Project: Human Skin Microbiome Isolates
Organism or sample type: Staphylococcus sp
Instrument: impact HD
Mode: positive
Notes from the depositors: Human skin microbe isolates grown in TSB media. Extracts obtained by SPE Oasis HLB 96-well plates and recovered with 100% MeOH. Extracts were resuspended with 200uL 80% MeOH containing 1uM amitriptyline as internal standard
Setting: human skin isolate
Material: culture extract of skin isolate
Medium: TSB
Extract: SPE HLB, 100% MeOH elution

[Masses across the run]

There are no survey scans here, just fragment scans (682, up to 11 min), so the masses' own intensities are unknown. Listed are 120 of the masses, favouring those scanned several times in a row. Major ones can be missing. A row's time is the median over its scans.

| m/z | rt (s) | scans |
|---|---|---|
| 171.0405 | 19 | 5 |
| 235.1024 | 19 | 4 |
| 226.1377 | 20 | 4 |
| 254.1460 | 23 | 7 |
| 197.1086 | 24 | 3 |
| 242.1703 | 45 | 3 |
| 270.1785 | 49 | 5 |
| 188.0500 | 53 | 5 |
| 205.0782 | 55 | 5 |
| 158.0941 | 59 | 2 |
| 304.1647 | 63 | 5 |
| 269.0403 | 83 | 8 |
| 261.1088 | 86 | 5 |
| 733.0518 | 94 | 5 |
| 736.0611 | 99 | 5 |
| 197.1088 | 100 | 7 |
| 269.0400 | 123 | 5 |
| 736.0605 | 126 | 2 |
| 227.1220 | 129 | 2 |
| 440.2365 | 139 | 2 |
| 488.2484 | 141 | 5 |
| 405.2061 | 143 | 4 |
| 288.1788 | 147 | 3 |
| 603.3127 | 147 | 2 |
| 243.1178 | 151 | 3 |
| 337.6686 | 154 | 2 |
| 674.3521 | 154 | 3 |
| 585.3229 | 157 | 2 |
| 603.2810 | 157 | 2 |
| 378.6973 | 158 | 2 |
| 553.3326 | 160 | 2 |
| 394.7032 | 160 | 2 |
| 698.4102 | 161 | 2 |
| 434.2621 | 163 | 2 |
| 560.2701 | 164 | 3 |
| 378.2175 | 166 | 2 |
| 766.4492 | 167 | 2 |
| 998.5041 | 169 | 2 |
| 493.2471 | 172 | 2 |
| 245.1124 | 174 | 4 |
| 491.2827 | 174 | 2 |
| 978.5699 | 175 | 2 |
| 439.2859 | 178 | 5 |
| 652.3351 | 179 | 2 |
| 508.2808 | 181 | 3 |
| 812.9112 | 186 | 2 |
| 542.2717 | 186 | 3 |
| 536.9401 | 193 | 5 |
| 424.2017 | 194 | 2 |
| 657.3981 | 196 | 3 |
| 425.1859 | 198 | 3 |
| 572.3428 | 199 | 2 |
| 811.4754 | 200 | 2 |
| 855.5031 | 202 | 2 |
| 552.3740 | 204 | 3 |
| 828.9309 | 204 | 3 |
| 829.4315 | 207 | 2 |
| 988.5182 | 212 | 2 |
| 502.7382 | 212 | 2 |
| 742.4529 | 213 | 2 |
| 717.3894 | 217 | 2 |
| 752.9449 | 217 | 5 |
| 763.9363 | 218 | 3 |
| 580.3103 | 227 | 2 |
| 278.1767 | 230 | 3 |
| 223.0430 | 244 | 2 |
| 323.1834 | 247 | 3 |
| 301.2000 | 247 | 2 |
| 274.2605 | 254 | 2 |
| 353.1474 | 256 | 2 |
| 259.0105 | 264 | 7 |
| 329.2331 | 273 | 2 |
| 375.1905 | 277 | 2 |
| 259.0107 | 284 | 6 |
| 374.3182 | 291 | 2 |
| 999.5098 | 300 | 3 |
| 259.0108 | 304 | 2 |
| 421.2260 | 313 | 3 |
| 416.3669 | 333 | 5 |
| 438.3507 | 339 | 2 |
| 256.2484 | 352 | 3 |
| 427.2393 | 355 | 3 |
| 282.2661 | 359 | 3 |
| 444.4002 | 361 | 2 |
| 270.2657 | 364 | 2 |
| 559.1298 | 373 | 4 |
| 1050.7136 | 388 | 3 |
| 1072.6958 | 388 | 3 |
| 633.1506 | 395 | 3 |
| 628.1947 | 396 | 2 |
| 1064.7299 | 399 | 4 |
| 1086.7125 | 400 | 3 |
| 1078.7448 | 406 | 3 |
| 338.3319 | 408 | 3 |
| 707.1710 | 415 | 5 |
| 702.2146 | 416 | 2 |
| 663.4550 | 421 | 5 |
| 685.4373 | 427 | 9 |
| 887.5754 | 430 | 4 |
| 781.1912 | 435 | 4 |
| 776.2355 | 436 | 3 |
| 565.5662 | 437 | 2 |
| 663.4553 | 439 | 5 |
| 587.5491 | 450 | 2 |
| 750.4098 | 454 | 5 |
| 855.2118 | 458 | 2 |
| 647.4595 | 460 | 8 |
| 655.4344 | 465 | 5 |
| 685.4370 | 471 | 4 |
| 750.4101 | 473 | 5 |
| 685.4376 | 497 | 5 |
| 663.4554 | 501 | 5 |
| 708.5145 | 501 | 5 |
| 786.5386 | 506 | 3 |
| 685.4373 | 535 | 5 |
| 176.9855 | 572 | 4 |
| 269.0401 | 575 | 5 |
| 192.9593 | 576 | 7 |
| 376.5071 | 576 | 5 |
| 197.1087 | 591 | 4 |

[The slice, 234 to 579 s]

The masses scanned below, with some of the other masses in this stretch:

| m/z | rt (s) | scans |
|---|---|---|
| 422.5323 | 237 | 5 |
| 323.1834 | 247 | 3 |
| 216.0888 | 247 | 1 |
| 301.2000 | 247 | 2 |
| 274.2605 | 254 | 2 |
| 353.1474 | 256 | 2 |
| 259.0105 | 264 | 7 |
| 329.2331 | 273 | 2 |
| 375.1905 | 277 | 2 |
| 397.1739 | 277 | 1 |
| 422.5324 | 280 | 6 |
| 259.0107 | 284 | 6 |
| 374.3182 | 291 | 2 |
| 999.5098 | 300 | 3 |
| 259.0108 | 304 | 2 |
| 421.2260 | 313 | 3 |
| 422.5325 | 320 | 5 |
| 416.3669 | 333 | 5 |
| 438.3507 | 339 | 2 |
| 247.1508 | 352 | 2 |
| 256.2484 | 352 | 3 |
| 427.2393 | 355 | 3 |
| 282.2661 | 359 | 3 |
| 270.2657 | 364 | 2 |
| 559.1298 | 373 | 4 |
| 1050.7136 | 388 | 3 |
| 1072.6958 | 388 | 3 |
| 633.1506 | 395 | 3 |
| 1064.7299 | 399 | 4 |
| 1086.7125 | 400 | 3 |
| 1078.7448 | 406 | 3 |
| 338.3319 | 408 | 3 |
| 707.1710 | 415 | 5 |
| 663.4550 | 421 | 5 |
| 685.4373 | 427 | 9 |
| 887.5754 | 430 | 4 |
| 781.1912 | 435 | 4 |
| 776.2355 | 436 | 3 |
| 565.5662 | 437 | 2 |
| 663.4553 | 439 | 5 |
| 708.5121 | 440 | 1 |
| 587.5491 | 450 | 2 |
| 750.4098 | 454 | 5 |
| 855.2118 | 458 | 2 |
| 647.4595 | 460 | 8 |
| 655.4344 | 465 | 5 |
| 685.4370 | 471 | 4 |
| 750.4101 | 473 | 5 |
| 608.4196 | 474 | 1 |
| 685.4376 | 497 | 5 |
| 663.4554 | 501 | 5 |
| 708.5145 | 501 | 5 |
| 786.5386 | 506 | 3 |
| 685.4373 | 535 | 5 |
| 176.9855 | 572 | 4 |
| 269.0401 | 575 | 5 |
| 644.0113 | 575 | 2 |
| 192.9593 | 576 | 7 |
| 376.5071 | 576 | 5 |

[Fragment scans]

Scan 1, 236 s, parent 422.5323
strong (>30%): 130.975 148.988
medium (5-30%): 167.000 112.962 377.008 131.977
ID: Reads as inorganic or metal-containing ion.

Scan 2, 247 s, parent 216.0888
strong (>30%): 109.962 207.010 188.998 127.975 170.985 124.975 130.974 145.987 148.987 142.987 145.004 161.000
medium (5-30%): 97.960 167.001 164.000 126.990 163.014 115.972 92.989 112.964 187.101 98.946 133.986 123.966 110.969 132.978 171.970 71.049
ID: Probably not a sample metabolite as such: calcium adduct ion, CaC6H19NO3Na+.

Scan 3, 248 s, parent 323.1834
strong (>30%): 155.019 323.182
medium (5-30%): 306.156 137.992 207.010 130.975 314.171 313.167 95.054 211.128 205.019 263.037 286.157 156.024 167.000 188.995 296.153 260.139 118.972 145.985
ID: Mass differences fit NH3 to 306.156. Tentative formulas, best first: C14H31N2O2S2+, score 0.13. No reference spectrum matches.

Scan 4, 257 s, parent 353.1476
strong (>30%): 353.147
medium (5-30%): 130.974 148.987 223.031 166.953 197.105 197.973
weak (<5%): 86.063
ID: Tentative composition C18H22N2NaO4+. A better scan would help confirm this.

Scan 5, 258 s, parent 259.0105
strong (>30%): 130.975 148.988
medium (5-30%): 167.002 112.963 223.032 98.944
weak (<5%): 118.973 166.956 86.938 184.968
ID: Reads as inorganic or metal-containing ion. A better scan would help confirm this.

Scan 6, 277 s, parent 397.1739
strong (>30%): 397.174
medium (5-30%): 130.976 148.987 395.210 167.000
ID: Tentative composition C20H26N2NaO5+. A better scan would help confirm this.

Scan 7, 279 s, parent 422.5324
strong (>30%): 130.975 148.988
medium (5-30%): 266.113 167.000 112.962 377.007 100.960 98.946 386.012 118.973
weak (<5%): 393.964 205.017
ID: Reads as inorganic or metal-containing ion. A better scan would help confirm this.

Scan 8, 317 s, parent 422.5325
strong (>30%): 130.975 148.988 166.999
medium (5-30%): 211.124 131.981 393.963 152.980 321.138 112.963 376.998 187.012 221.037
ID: Reads as inorganic or metal-containing ion.

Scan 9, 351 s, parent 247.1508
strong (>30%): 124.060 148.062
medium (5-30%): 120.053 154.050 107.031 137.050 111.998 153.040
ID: No formula scored well. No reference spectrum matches.

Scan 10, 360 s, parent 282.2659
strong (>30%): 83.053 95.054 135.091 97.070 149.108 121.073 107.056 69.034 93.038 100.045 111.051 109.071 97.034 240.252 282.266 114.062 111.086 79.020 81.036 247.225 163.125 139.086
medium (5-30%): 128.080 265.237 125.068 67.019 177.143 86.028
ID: No formula scored well. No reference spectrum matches.

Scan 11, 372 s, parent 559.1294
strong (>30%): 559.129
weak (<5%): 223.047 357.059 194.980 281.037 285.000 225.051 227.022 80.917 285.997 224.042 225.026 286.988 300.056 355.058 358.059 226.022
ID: Tentative composition C26H25ClN6NaO3S+. A better scan would help confirm this.
Peak assignments: m/z 559.129 C26H25ClN6NaO3S+ (precursor); m/z 357.059 C22H13O3S+; m/z 226.022 C9H5N3NaO3+; m/z 223.047 C6H9ClN6Na+
Candidates for C26H25ClN6O3S [M+Na]+, with the chance of each: N#CCCN(C1CCCC1)S(=O)(=O)c1ccc(Nc2ncc3c(n2)-c2ccc(Cl)cc2NC(=O)C3)cc1 0.08; [C-]#[N+]CCN(C1CCCC1)S(=O)(=O)c1ccc(Nc2ncc3c(n2)-c2ccc(Cl)cc2NC(=O)C3)cc1 0.03; not listed 0.89

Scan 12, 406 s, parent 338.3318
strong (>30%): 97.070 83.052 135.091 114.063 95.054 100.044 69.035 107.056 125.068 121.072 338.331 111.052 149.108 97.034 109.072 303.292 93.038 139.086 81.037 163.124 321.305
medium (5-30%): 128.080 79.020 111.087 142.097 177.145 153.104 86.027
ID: Mass differences fit NH3 to 321.305. No formula scored well. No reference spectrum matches.

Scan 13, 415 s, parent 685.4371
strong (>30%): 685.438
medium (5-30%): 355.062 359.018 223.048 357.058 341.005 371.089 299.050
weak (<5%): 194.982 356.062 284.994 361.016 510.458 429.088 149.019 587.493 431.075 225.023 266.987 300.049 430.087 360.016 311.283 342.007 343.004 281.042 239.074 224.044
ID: The ion is C42H63NaO4P+. Another ion of the same compound would help confirm this.

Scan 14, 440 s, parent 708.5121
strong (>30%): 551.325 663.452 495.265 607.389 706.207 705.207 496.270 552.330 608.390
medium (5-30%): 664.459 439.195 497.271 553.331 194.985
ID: Mass differences fit C2H7N to 663.452. Tentative formulas, best first: C37H76NO7P2+, score 0.08. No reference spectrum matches.

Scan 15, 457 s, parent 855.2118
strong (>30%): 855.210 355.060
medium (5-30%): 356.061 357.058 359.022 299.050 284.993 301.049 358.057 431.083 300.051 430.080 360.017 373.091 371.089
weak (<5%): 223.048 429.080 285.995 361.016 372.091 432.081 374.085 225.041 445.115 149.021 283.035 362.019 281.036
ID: Tentative composition C42H40NaO18+. A better scan would help confirm this.
Peak assignments: m/z 855.210 C42H40NaO18+ (precursor); m/z 432.081 C22H17NaO8+•; m/z 373.091 C19H17O8+; m/z 371.089 C21H16NaO5+; m/z 361.016 C14H10NaO10+; m/z 360.017 C9H12O15+•; m/z 359.022 C11H12NaO12+; m/z 357.058 C16H14NaO8+; m/z 285.995 C10H6O10+•; m/z 149.021 C6H6NaO3+

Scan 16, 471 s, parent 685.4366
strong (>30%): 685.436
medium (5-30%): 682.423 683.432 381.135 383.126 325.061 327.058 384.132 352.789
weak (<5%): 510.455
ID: The ion is C42H63NaO4P+. Another ion of the same compound would help confirm this.

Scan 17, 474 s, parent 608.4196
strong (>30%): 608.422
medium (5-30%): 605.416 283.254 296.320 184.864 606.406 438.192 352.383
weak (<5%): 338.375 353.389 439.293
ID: Tentative composition C31H64NO6P2+. A better scan would help confirm this.

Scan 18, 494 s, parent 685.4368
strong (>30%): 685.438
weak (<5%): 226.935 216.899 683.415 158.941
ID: The ion is C42H63NaO4P+. Another ion of the same compound would help confirm this.

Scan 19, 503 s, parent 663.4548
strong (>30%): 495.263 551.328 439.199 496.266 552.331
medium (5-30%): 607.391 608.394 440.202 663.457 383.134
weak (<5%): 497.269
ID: Level 2: Tris(2,4-di-tert-butylphenyl)phosphate | C42H63O4P | [M+H]+ | CC(C)(C)c1ccc(OP(=O)(Oc2ccc(C(C)(C)C)cc2C(C)(C)C)Oc2ccc(C(C)(C)C)cc2C(C)(C)C)c(C(C)(C)C)c1.
Peak assignments: m/z 607.391 C38H56O4P+ (C4H8 lost); m/z 551.328 C34H48O4P+ (C8H16 lost)

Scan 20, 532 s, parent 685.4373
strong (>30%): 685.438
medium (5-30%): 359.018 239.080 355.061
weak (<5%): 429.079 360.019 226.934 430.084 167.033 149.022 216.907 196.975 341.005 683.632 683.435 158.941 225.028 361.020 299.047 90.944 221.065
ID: The ion is C42H63NaO4P+. Another ion of the same compound would help confirm this.

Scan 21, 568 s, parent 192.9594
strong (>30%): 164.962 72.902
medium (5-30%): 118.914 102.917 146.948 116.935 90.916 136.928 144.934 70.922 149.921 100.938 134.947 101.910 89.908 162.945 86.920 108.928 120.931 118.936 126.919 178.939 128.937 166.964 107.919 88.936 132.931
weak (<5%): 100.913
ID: Reads as inorganic or metal-containing ion.

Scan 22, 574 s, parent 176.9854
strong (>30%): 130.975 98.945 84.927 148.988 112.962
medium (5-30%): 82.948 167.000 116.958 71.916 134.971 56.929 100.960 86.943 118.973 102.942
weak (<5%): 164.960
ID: Reads as inorganic or metal-containing ion.

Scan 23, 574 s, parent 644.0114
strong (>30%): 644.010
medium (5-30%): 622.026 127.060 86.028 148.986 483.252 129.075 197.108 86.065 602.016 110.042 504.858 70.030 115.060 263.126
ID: Reads as inorganic or metal-containing ion. A better scan would help confirm this.

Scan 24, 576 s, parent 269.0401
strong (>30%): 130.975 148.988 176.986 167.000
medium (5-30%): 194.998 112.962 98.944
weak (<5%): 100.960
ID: Reads as inorganic or metal-containing ion.

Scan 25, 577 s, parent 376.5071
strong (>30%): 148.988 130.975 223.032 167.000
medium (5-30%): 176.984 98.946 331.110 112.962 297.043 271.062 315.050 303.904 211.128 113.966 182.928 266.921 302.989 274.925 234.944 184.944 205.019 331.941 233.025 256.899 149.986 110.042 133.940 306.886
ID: Reads as inorganic or metal-containing ion. A better scan would help confirm this.

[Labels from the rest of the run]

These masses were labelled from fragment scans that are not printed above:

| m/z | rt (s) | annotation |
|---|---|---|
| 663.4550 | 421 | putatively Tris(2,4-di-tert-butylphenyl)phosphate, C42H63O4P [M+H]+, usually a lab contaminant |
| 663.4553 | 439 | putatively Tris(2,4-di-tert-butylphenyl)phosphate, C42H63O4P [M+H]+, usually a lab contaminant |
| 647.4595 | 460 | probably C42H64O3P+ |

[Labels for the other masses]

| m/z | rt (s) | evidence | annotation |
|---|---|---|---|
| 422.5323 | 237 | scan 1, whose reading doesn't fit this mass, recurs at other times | unlabelled (perhaps background, or a peak's tail) |
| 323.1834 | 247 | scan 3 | unlabelled |
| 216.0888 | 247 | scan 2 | probably a calcium adduct ion |
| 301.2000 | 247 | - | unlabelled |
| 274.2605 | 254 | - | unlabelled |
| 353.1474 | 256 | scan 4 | tentatively C18H22N2NaO4+ |
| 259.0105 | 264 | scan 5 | probably an inorganic or metal-containing ion |
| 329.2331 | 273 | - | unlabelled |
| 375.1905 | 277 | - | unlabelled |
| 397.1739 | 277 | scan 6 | tentatively C20H26N2NaO5+ |
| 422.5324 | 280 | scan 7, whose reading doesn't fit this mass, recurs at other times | unlabelled (perhaps background, or a peak's tail) |
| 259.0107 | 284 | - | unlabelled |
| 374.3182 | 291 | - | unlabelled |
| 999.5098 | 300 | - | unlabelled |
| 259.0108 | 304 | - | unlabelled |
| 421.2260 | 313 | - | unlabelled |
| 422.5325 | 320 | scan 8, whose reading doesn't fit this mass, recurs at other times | unlabelled (perhaps background, or a peak's tail) |
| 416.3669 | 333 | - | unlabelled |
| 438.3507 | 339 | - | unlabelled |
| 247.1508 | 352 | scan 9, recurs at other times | unlabelled (perhaps background, or a peak's tail) |
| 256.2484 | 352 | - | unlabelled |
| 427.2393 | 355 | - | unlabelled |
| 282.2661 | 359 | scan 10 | unlabelled |
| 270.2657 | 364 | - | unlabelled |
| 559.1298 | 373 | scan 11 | tentatively C26H25ClN6NaO3S+ |
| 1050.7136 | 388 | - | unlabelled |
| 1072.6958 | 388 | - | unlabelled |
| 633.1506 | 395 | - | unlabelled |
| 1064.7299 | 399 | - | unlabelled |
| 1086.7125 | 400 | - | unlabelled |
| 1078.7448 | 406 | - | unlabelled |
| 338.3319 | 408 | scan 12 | unlabelled |
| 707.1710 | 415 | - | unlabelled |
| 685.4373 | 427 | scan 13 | probably C42H63NaO4P+ |
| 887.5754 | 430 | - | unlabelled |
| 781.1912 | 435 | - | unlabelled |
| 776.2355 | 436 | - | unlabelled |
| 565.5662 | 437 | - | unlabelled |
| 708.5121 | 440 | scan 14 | unlabelled |
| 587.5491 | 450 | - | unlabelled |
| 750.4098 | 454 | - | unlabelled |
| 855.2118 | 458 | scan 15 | tentatively C42H40NaO18+ |
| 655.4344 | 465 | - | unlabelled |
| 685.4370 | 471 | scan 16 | probably C42H63NaO4P+ |
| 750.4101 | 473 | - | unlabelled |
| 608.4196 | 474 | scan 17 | tentatively C31H64NO6P2+ |
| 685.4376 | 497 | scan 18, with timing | probably [M+Na]+ of the molecule that gives 663.4554 (putatively Tris(2,4-di-tert-butylphenyl)phosphate), usually a lab contaminant |
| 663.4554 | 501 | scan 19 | putatively Tris(2,4-di-tert-butylphenyl)phosphate, C42H63O4P [M+H]+, usually a lab contaminant |
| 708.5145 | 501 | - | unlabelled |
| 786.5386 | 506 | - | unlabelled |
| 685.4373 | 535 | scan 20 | probably C42H63NaO4P+ |
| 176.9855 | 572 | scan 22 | probably an inorganic or metal-containing ion |
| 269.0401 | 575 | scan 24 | probably an inorganic or metal-containing ion |
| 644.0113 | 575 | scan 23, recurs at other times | probably an inorganic or metal-containing ion (perhaps background, or a peak's tail) |
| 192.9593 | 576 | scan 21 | probably an inorganic or metal-containing ion |
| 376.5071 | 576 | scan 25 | probably an inorganic or metal-containing ion |

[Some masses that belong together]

- At 501 s, 2 masses probably come from one molecule, putatively Tris(2,4-di-tert-butylphenyl)phosphate (C42H63O4P), usually a lab contaminant: 663.4554 [M+H]+ and 685.4376 [M+Na]+.